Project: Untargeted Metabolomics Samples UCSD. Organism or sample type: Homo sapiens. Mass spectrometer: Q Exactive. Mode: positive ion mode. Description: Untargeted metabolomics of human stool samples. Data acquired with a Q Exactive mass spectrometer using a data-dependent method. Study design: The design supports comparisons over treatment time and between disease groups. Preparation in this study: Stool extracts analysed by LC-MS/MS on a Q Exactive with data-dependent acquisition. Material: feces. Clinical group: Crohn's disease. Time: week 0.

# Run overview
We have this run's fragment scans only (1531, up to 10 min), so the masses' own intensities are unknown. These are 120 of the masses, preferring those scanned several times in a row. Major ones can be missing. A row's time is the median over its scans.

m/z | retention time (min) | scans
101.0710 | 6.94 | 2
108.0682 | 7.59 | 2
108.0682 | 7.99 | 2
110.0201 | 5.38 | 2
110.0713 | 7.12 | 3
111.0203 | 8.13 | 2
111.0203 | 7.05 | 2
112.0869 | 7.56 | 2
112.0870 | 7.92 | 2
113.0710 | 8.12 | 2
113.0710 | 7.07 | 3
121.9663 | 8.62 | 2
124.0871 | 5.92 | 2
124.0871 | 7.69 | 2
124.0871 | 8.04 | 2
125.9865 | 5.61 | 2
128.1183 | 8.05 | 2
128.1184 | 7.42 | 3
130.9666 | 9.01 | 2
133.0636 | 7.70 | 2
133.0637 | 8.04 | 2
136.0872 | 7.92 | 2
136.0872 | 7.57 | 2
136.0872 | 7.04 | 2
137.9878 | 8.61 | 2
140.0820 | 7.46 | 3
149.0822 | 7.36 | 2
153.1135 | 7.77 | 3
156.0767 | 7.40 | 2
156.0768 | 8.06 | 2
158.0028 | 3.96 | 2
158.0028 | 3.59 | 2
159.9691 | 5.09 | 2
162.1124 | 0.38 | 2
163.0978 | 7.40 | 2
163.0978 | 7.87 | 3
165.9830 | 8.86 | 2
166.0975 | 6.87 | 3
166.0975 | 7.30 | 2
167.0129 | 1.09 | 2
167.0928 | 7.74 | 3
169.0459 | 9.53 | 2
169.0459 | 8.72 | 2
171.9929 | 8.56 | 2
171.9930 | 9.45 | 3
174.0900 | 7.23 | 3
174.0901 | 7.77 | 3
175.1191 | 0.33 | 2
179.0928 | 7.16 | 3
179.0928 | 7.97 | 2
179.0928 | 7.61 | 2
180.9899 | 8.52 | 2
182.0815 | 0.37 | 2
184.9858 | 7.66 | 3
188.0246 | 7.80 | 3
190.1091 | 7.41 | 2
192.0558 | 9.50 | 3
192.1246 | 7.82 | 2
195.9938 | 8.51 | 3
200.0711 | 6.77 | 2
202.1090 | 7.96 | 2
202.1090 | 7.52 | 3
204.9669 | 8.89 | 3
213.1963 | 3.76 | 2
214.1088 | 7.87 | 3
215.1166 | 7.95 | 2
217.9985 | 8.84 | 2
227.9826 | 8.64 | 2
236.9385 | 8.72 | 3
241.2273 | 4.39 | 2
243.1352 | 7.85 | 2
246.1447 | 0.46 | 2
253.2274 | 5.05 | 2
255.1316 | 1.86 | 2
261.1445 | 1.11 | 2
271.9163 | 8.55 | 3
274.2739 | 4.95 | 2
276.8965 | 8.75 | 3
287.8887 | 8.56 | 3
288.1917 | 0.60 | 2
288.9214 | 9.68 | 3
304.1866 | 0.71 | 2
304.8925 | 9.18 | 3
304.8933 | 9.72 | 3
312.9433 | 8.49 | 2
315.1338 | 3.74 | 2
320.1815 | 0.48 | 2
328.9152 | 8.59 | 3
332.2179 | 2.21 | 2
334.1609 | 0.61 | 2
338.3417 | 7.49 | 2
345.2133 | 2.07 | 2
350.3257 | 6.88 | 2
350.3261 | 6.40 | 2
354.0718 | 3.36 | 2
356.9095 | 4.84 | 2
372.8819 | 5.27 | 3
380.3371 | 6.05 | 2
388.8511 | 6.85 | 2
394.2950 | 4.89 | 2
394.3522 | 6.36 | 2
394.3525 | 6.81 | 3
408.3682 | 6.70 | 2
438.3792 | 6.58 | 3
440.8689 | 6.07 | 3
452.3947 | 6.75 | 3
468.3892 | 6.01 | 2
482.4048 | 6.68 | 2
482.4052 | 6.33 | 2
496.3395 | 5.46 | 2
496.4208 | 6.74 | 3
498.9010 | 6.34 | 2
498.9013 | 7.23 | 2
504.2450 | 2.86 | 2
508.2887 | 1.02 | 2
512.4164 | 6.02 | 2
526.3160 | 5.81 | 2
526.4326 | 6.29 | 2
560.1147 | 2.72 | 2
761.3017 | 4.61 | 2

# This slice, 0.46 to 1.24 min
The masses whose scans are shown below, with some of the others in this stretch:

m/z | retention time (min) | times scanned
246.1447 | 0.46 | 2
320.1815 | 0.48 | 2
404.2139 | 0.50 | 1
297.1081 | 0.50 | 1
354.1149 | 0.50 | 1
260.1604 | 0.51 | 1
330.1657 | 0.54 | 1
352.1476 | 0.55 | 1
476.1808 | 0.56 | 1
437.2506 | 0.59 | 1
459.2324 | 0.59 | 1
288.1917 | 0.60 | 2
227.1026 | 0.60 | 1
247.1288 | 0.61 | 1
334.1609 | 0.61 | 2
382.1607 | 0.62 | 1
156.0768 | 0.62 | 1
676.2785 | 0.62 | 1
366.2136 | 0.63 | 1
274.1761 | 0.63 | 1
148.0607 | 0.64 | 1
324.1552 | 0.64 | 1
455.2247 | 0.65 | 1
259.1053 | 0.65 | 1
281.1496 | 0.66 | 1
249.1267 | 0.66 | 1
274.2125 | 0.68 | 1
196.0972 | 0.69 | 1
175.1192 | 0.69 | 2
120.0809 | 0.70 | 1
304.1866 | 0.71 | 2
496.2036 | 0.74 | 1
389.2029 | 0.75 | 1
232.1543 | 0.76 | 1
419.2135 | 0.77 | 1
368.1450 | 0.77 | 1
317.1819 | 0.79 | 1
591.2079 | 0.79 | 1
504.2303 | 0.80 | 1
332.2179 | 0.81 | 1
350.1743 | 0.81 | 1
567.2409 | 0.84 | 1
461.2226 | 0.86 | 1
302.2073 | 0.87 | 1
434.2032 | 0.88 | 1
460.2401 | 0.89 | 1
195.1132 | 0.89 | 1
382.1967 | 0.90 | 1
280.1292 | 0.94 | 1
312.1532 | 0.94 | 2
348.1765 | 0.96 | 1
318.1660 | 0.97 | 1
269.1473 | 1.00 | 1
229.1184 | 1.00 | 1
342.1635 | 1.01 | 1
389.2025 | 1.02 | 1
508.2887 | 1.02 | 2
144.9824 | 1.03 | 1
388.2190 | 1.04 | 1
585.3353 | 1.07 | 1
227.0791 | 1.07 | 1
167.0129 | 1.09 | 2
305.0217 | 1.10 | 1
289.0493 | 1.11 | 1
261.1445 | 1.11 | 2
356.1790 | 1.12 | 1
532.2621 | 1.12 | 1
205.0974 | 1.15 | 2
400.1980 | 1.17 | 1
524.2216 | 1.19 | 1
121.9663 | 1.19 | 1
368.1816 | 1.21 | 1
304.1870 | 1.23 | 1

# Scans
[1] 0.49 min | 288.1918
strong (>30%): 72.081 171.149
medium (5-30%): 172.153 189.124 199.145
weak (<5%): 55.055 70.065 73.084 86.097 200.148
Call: Ion C13H26N3O4+, likely [M+H]+ of C13H25N3O4; structure open. Class: Polypeptides.
Peak formulas, by exact mass: 199.145: C10H19N2O2+ (loss of C3H7NO2); 189.124: C8H17N2O3+ (loss of C5H9NO); 171.149: C9H19N2O+; 72.081: C4H10N+
Possible structures for C13H25N3O4 [M+H]+ (probability): Val-Val-Ala, CC(NC(=O)C(NC(=O)C(N)C(C)C)C(C)C)C(=O)O (0.27); Val-Ala-Val, CC(NC(=O)C(N)C(C)C)C(=O)NC(C(=O)O)C(C)C (0.07); something else (0.66)

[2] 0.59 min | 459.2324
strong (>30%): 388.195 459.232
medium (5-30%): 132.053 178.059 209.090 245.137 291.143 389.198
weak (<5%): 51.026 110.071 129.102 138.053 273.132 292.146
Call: Ion C20H32N6NaO5+, likely [M+Na]+ of C20H32N6O5; structure open. Class: Polypeptides.
Peak formulas, by exact mass: 459.232: C20H32N6NaO5+ precursor; 388.195: C17H27N5NaO4+ (loss of C3H5NO); 291.143: C12H20N4NaO3+; 273.132: C12H18N4NaO2+; 245.137: C11H18N4NaO+; 209.090: C8H14N2NaO3+; 178.059: C6H9N3NaO2+; 138.053: C5H9NNaO2+; 132.053: C5H7N3Na+; 129.102: C6H13N2O+; 110.071: C5H8N3+
Possible structures for C20H32N6O5 [M+Na]+ (probability): CCC(C)C(NC(=O)C(N)Cc1cnc[nH]1)C(=O)N1CCCC1C(=O)NC(C)C(=O)O (in silico) (0.07); CC(C)CC(NC(=O)C(N)Cc1cnc[nH]1)C(=O)N1CCCC1C(=O)NC(C)C(=O)O (in silico) (0.05); something else (0.88)

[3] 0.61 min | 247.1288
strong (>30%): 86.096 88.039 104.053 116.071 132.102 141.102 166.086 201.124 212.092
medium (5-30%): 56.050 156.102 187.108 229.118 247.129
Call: Putatively aspartylleucine (C10H18N2O5, [M+H]+): CC(C)CC(NC(=O)C(N)CC(=O)O)C(=O)O Regioisomers cannot be ruled out by MS2. (Organic acids and derivatives > Carboxylic acids and derivatives).
Peak formulas, by exact mass: 247.129: C10H19N2O5+ precursor; 229.118: C10H17N2O4+ (loss of H2O); 212.092: C10H14NO4+ (loss of H2O + NH3); 201.124: C9H17N2O3+ (loss of CH2O2); 187.108: C8H15N2O3+ (loss of C2H4O2); 166.086: C9H12NO2+; 156.102: C8H14NO2+ (loss of C2H5NO3); 141.102: C7H13N2O+; 132.102: C6H14NO2+; 116.071: C5H10NO2+; 88.039: C3H6NO2+; 86.096: C5H12N+; 56.050: C3H6N+

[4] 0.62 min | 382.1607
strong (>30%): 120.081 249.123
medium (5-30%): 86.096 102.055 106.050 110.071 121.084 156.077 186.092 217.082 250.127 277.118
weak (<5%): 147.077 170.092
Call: [M+H]+ of C17H23N3O7; probably Phe-Glu-Ser, NC(Cc1ccccc1)C(=O)NC(CCC(=O)O)C(=O)NC(CO)C(=O)O or a near isomer. Class: Polypeptides.
Peak formulas, by exact mass: 277.118: C14H17N2O4+; 249.123: C13H17N2O3+; 217.082: C8H13N2O5+; 186.092: C12H12NO+; 170.092: C7H12N3O2+; 156.077: C6H10N3O2+; 147.077: C5H11N2O3+; 120.081: C8H10N+; 110.071: C5H8N3+; 106.050: C3H8NO3+; 102.055: C4H8NO2+; 86.096: C5H12N+

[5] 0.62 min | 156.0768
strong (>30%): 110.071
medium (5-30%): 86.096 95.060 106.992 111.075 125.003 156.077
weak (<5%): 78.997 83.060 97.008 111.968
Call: The ion is C6H10N3O2+. Class: Carboxylic acids and derivatives. Possibly formed in the source.
Peak formulas, by exact mass: 156.077: C6H10N3O2+ precursor; 110.071: C5H8N3+ (loss of CH2O2); 95.060: C5H7N2+ (loss of CH3NO2)

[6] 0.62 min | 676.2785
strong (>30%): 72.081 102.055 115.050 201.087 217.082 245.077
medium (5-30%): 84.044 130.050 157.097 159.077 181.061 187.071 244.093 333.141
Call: Ion C26H42N7O14+, likely [M+H]+ of C26H41N7O14; structure open. Class: Polypeptides.
Peak formulas, by exact mass: 333.141: C12H21N4O7+; 245.077: C9H13N2O6+; 244.093: C9H14N3O5+; 217.082: C8H13N2O5+; 187.071: C7H11N2O4+; 181.061: C8H9N2O3+; 159.077: C6H11N2O3+; 157.097: C7H13N2O2+; 130.050: C5H8NO3+; 115.050: C4H7N2O2+; 102.055: C4H8NO2+; 84.044: C4H6NO+; 72.081: C4H10N+
Possible structures for C26H41N7O14 [M+H]+ (probability): CC(NC(=O)C(CCC(=O)O)NC(=O)CNC(=O)CNC(=O)C(NC(=O)C(CCC(=O)O)NC(=O)C(N)CC(=O)O)C(C)C)C(=O)O (in silico) (0.15); something else (0.85)

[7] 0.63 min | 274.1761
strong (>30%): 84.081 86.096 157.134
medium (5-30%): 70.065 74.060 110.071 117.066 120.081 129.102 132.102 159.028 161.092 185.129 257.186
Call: Ion C12H24N3O4+, likely [M+H]+ of C12H23N3O4; structure open.
Peak formulas, by exact mass: 185.129: C9H17N2O2+ (loss of C3H7NO2); 161.092: C6H13N2O3+; 157.134: C8H17N2O+; 132.102: C6H14NO2+; 129.102: C6H13N2O+; 120.081: C8H10N+; 117.066: C4H9N2O2+; 110.071: C5H8N3+; 86.096: C5H12N+; 84.081: C5H10N+; 74.060: C3H8NO+; 70.065: C4H8N+
Possible structures for C12H23N3O4 [M+H]+ (probability): Ala-Leu-Ala, CC(C)CC(NC(=O)C(C)N)C(=O)NC(C)C(=O)O (0.17); Ala-Ile-Ala, CCC(C)C(NC(=O)C(C)N)C(=O)NC(C)C(=O)O (0.10); Ala-Ala-Ile, CCC(C)C(NC(=O)C(C)NC(=O)C(C)N)C(=O)O (0.07); Leu-Ala-Ala, CC(C)CC(N)C(=O)NC(C)C(=O)NC(C)C(=O)O (0.04); something else (0.62)

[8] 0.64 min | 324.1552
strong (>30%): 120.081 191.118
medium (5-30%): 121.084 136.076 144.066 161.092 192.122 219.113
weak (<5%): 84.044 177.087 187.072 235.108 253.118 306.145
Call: Ion C15H22N3O5+, likely [M+H]+ of C15H21N3O5; structure open.
Peak formulas, by exact mass: 235.108: C12H15N2O3+ (loss of C3H7NO2); 219.113: C12H15N2O2+; 191.118: C11H15N2O+; 161.092: C6H13N2O3+; 144.066: C6H10NO3+; 136.076: C8H10NO+; 120.081: C8H10N+
Possible structures for C15H21N3O5 [M+H]+ (probability): Ala-Phe-Ser, CC(N)C(=O)NC(Cc1ccccc1)C(=O)NC(CO)C(=O)O (0.27); Phe-Ala-Ser, CC(NC(=O)C(N)Cc1ccccc1)C(=O)NC(CO)C(=O)O (0.05); something else (0.68)

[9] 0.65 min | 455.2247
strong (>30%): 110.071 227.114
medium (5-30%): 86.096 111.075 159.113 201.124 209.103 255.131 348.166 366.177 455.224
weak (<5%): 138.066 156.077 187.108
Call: Ion C19H31N6O7+, likely [M+H]+ of C19H30N6O7; structure open. Class: Polypeptides.
Peak formulas, by exact mass: 455.224: C19H31N6O7+ precursor; 366.177: C16H24N5O5+ (loss of C3H7NO2); 348.166: C16H22N5O4+; 227.114: C9H15N4O3+; 209.103: C9H13N4O2+; 201.124: C9H17N2O3+; 159.113: C7H15N2O2+; 110.071: C5H8N3+; 86.096: C5H12N+
Possible structures for C19H30N6O7 [M+H]+ (probability): CC(C)CC(NC(=O)C(N)CC(=O)O)C(=O)NC(Cc1cnc[nH]1)C(=O)NC(C)C(=O)O (in silico) (0.09); CCC(C)C(NC(=O)C(N)CC(=O)O)C(=O)NC(Cc1cnc[nH]1)C(=O)NC(C)C(=O)O (in silico) (0.06); something else (0.85)

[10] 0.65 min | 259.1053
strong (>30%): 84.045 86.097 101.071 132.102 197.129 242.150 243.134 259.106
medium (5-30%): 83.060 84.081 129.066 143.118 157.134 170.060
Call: Ion C12H16N2NaO3+, likely [M+Na]+ of C12H16N2O3; structure open. Class: Carboxylic acids and derivatives. This ion alone may not settle the call.
Peak formulas, by exact mass: 259.106: C12H16N2NaO3+ precursor; 170.060: C11H8NO+; 132.102: C6H14NO2+; 129.066: C5H9N2O2+; 101.071: C4H9N2O+; 86.097: C5H12N+; 84.081: C5H10N+; 84.045: C4H6NO+; 83.060: C4H7N2+

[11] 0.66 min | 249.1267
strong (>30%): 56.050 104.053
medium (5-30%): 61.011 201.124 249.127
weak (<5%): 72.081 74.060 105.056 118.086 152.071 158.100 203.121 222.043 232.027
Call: Putatively met-val (C10H20N2O3S, [M+H]+): CSCCC(N)C(=O)NC(C(=O)O)C(C)C A positional isomer or stereoisomer could give the same spectrum. Belongs to Organic acids and derivatives / Carboxylic acids and derivatives.
Peak formulas, by exact mass: 249.127: C10H21N2O3S+ precursor; 203.121: C9H19N2OS+ (loss of CH2O2); 201.124: C9H17N2O3+ (loss of CH4S); 158.100: C8H16NS+ (loss of C2H5NO3); 118.086: C5H12NO2+ from *NC(C(=O)O)C(C)C; 104.053: C4H10NS+ from *C(N)CCSC; 74.060: C3H8NO+; 72.081: C4H10N+ valine immonium; 61.011: C2H5S+; 56.050: C3H6N+

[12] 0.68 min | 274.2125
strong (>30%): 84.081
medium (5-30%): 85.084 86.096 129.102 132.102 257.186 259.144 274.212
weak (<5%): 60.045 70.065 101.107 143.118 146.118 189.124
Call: Tentatively 6-amino-2-[[(2S)-2-aminoheptanoyl]amino]hexanoic acid, CCCCCC(N)C(=O)NC(CCCCN)C(=O)O or a related isomer (C13H27N3O3, [M+H]+). Class: Carboxylic acids and derivatives.
Peak formulas, by exact mass: 274.212: C13H28N3O3+ precursor; 257.186: C13H25N2O3+ (loss of NH3); 132.102: C6H14NO2+; 129.102: C6H13N2O+; 101.107: C5H13N2+; 86.096: C5H12N+; 84.081: C5H10N+

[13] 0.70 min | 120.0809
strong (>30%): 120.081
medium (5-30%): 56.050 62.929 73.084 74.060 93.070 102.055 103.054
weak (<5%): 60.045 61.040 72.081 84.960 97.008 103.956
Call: The ion is C8H10N+.

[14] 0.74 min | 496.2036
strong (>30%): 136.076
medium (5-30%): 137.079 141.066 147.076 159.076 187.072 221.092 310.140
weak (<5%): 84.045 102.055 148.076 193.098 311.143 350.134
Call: Ion C21H30N5O9+, likely [M+H]+ of C21H29N5O9; structure open. Class: Polypeptides.
Peak formulas, by exact mass: 310.140: C14H20N3O5+; 221.092: C11H13N2O3+; 193.098: C10H13N2O2+; 187.072: C7H11N2O4+; 159.076: C6H11N2O3+; 147.076: C5H11N2O3+; 141.066: C6H9N2O2+; 136.076: C8H10NO+

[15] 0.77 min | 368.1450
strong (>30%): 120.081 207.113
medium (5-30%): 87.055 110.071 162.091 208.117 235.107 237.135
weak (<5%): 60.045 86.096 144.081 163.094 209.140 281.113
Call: [M+H]+ of C16H21N3O7; probably Ser-Phe-Asp, NC(CO)C(=O)NC(Cc1ccccc1)C(=O)NC(CC(=O)O)C(=O)O or a near isomer. Class: Polypeptides.
Peak formulas, by exact mass: 235.107: C12H15N2O3+; 207.113: C11H15N2O2+; 162.091: C10H12NO+; 144.081: C10H10N+; 120.081: C8H10N+; 110.071: C5H8N3+; 87.055: C3H7N2O+; 60.045: C2H6NO+

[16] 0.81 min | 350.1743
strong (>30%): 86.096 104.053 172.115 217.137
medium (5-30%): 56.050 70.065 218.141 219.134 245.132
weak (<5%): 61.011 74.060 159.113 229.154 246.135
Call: Tentatively Met-Leu-Ser, CSCCC(N)C(=O)NC(CC(C)C)C(=O)NC(CO)C(=O)O or a related isomer (C14H27N3O5S, [M+H]+). Class: Polypeptides.
Peak formulas, by exact mass: 245.132: C11H21N2O2S+; 219.134: C9H19N2O4+; 217.137: C10H21N2OS+; 172.115: C9H18NS+; 104.053: C4H10NS+; 86.096: C5H12N+; 70.065: C4H8N+; 56.050: C3H6N+
Possible structures for C14H27N3O5S [M+H]+ (probability): Met-Leu-Ser, CSCCC(N)C(=O)NC(CC(C)C)C(=O)NC(CO)C(=O)O (0.08); Met-Ile-Ser, CCC(C)C(NC(=O)C(N)CCSC)C(=O)NC(CO)C(=O)O (0.04); something else (0.88)

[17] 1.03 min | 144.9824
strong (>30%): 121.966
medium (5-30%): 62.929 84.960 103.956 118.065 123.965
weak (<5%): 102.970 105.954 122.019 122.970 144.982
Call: Reads as inorganic or metal-containing ion.

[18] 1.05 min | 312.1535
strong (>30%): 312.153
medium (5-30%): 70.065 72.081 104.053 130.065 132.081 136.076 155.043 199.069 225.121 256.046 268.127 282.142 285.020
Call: Best ion formula, uncertain: C12H23N3NaO5+. Possibly formed in the source.
Peak formulas, by exact mass: 312.153: C12H23N3NaO5+ precursor; 282.142: C11H21N3NaO4+ (loss of CH2O); 268.127: C10H19N3NaO4+ (loss of C2H4O); 225.121: C9H18N2NaO3+ (loss of C3H5NO2); 199.069: C6H12N2NaO4+; 155.043: C4H8N2NaO3+; 136.076: C8H10NO+; 132.081: C9H10N+; 130.065: C9H8N+; 72.081: C4H10N+; 70.065: C4H8N+

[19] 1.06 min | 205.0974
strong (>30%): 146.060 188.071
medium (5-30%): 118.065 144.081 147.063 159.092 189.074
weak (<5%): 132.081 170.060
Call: [M+H]+, C11H12N2O2, NC(Cc1c[nH]c2ccccc12)C(=O)O, Tryptophan [level 2] Could also be O=C(O)CNCc1c[nH]c2ccccc12. (Indoles and derivatives).
Peak formulas, by exact mass: 188.071: C11H10NO2+ (loss of NH3); 170.060: C11H8NO+ (loss of H2O + NH3); 159.092: C10H11N2+ (loss of CH2O2); 146.060: C9H8NO+ (loss of C2H5NO); 144.081: C10H10N+ (loss of CH3NO2); 132.081: C9H10N+ (loss of C2H3NO2); 118.065: C8H8N+ (loss of C3H5NO2)

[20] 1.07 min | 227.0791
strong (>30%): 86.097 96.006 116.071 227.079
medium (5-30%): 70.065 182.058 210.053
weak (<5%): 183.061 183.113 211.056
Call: Appears at about the same time as scan 19, and the two masses fit one molecule, C11H12N2O2, as [M+H]+ there and [M+Na]+ here. Tentatively Tryptophan, NC(Cc1c[nH]c2ccccc12)C(=O)O (C11H12N2O2, [M+Na]+).
Peak formulas, by exact mass: 227.079: C11H12N2NaO2+ precursor; 210.053: C11H9NNaO2+ (loss of NH3); 182.058: C10H9NNaO+ (loss of CH3NO); 116.071: C5H10NO2+; 96.006: C2H3NNaO2+; 70.065: C4H8N+
Possible structures for C11H12N2O2 [M+Na]+ (probability): Tryptophan, NC(Cc1c[nH]c2ccccc12)C(=O)O (0.57); something else (0.43)

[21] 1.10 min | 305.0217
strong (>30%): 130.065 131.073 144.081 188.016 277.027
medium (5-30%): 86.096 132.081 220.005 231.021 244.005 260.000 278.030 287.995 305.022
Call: Probably not a sample metabolite as such: iron adduct ion, FeC12H13N2O4+.

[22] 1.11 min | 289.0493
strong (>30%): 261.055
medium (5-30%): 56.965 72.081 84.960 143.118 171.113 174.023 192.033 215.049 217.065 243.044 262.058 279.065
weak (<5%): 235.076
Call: Best ion formula, uncertain: C18H9O4+.
Peak formulas, by exact mass: 261.055: C17H9O3+ (loss of CO); 217.065: C16H9O+ (loss of C2O3)

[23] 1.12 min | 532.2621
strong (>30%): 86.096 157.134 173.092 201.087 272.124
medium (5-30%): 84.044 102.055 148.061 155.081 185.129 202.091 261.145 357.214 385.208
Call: Ion C22H38N5O10+, likely [M+H]+ of C22H37N5O10; structure open.
Peak formulas, by exact mass: 385.208: C17H29N4O6+; 357.214: C16H29N4O5+; 272.124: C11H18N3O5+; 261.145: C11H21N2O5+; 201.087: C8H13N2O4+; 185.129: C9H17N2O2+; 173.092: C7H13N2O3+; 157.134: C8H17N2O+; 155.081: C7H11N2O2+; 148.061: C5H10NO4+; 102.055: C4H8NO2+; 86.096: C5H12N+; 84.044: C4H6NO+

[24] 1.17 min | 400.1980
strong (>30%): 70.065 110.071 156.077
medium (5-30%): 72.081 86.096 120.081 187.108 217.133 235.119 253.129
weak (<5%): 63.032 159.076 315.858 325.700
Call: Tentatively NC(Cc1ccccc1)C(=O)N1CCCC1C(=O)NC(Cc1cnc[nH]1)C(=O)O or a related isomer (C20H25N5O4, [M+H]+). Class: Polypeptides.
Peak formulas, by exact mass: 253.129: C11H17N4O3+; 235.119: C11H15N4O2+; 217.133: C13H17N2O+; 187.108: C8H15N2O3+; 159.076: C6H11N2O3+; 156.077: C6H10N3O2+; 120.081: C8H10N+; 110.071: C5H8N3+; 86.096: C5H12N+; 72.081: C4H10N+; 70.065: C4H8N+

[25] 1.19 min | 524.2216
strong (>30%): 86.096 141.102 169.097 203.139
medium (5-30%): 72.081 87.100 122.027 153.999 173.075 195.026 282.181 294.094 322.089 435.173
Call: By mass alone: 169.097 C8H13N2O2+, 141.102 C7H13N2O+, 86.096 C5H12N+, 72.081 C4H10N+. Often a marker: 86.096 (leucine or isoleucine immonium); isomers are possible. No confident formula. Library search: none.

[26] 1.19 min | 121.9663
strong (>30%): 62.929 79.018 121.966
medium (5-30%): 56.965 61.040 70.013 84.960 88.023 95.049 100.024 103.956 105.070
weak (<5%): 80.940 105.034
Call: Mass differences fit H2O to 103.956. No confident formula. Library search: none.

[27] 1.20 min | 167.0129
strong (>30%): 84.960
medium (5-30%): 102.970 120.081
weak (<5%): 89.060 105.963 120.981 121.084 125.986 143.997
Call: Probably not a sample metabolite as such: calcium adduct ion, CaC5H7N2O2+.

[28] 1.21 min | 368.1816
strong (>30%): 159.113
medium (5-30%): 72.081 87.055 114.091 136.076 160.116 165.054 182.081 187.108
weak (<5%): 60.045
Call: Tentatively Ser-Val-Tyr, CC(C)C(NC(=O)C(N)CO)C(=O)NC(Cc1ccc(O)cc1)C(=O)O or a related isomer (C17H25N3O6, [M+H]+).
Peak formulas, by exact mass: 187.108: C8H15N2O3+; 182.081: C9H12NO3+; 165.054: C9H9O3+; 159.113: C7H15N2O2+; 136.076: C8H10NO+; 114.091: C6H12NO+; 87.055: C3H7N2O+; 72.081: C4H10N+
Possible structures for C17H25N3O6 [M+H]+ (probability): Ser-Val-Tyr, CC(C)C(NC(=O)C(N)CO)C(=O)NC(Cc1ccc(O)cc1)C(=O)O (0.32); Val-Ser-Tyr, CC(C)C(N)C(=O)NC(CO)C(=O)NC(Cc1ccc(O)cc1)C(=O)O (0.09); something else (0.59)

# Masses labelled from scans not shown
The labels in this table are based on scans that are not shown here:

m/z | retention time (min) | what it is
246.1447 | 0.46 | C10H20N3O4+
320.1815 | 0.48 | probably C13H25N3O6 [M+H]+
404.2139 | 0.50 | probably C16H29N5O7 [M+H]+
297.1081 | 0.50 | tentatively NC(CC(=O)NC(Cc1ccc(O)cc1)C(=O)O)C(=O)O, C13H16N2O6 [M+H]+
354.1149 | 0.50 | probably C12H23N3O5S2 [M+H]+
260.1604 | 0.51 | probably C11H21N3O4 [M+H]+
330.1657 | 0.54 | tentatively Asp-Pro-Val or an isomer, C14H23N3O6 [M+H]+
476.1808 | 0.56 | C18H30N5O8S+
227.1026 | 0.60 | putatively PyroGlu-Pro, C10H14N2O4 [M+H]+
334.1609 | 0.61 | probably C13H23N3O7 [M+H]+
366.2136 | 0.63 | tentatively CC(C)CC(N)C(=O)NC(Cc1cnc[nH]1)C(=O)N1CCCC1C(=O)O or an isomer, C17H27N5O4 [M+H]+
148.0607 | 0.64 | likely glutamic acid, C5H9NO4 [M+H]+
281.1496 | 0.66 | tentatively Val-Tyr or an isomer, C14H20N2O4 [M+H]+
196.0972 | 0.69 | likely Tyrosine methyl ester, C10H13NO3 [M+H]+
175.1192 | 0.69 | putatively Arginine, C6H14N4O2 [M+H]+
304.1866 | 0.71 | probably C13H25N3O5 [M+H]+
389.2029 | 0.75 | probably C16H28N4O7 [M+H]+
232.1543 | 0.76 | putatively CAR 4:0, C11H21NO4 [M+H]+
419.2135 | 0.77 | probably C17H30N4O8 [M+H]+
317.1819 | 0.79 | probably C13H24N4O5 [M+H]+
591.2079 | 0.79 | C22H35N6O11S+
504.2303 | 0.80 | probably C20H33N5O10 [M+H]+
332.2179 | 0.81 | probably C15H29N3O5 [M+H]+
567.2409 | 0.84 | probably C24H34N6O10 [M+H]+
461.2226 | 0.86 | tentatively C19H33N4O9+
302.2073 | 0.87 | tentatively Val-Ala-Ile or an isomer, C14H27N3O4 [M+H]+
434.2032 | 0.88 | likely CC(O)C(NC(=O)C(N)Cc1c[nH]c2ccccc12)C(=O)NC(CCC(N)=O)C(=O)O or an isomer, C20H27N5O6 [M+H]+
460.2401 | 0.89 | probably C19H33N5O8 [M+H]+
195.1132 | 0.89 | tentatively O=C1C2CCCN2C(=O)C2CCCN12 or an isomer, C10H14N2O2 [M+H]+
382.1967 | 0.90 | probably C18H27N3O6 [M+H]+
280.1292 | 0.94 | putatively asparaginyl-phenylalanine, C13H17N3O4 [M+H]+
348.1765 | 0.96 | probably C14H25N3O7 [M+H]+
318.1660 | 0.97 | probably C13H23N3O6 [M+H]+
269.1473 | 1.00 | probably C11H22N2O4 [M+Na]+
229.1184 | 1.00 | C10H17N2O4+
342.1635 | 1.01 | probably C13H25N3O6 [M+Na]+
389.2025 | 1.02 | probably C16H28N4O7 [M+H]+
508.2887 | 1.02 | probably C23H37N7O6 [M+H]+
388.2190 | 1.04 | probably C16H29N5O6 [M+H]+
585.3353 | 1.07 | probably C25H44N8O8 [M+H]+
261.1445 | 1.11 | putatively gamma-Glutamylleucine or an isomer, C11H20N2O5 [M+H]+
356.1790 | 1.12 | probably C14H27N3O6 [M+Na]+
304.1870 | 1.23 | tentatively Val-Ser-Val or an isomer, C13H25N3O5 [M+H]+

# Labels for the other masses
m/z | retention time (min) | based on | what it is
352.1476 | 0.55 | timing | probably [M+Na]+ of the molecule that gives 330.1657 (tentatively Asp-Pro-Val or an isomer)
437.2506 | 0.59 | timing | probably [M+H]+ of the molecule that gives 459.2324 (C20H32N6O5)
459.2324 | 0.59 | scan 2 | probably C20H32N6O5 [M+Na]+
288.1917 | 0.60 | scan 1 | probably C13H25N3O4 [M+H]+
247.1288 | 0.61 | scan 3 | putatively aspartylleucine or an isomer, C10H18N2O5 [M+H]+
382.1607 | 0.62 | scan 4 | likely Phe-Glu-Ser or an isomer, C17H23N3O7 [M+H]+
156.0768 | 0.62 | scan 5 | C6H10N3O2+
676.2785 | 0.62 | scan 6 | probably C26H41N7O14 [M+H]+
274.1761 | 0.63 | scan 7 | probably C12H23N3O4 [M+H]+
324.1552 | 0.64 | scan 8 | probably C15H21N3O5 [M+H]+
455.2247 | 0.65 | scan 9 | probably C19H30N6O7 [M+H]+
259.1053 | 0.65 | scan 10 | probably C12H16N2O3 [M+Na]+
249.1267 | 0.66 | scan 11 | putatively met-val, C10H20N2O3S [M+H]+
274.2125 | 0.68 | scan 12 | tentatively 6-amino-2-[[(2S)-2-aminoheptanoyl]amino]hexanoic acid or an isomer, C13H27N3O3 [M+H]+
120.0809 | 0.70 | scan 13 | probably C8H10N+
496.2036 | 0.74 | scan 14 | probably C21H29N5O9 [M+H]+
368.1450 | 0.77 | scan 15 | likely Ser-Phe-Asp or an isomer, C16H21N3O7 [M+H]+
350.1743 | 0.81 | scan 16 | tentatively Met-Leu-Ser or an isomer, C14H27N3O5S [M+H]+
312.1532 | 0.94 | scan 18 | tentatively C12H23N3NaO5+
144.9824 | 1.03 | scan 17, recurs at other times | probably an inorganic or metal-containing ion (perhaps background, or a peak's tail)
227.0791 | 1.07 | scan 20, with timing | probably [M+Na]+ of the molecule that gives 205.0974 (putatively Tryptophan or an isomer)
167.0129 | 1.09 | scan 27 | probably a calcium adduct ion
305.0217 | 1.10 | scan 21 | probably an iron adduct ion
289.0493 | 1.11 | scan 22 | tentatively C18H9O4+
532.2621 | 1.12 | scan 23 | probably C22H37N5O10 [M+H]+
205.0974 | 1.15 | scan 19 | putatively Tryptophan or an isomer, C11H12N2O2 [M+H]+
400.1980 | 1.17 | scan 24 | tentatively NC(Cc1ccccc1)C(=O)N1CCCC1C(=O)NC(Cc1cnc[nH]1)C(=O)O or an isomer, C20H25N5O4 [M+H]+
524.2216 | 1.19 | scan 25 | no label
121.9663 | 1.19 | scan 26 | no label
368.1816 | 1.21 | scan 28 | tentatively Ser-Val-Tyr or an isomer, C17H25N3O6 [M+H]+

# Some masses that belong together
- At 0.54 min, 2 masses probably come from one molecule, tentatively Asp-Pro-Val or an isomer (C14H23N3O6): 330.1657 [M+H]+ and 352.1476 [M+Na]+.
- At 0.59 min, 2 masses probably come from one molecule, C20H32N6O5: 459.2324 [M+Na]+ and 437.2506 [M+H]+.
- At 1.15 min, 2 masses probably come from one molecule, putatively Tryptophan or an isomer (C11H12N2O2): 205.0974 [M+H]+ and 227.0791 [M+Na]+.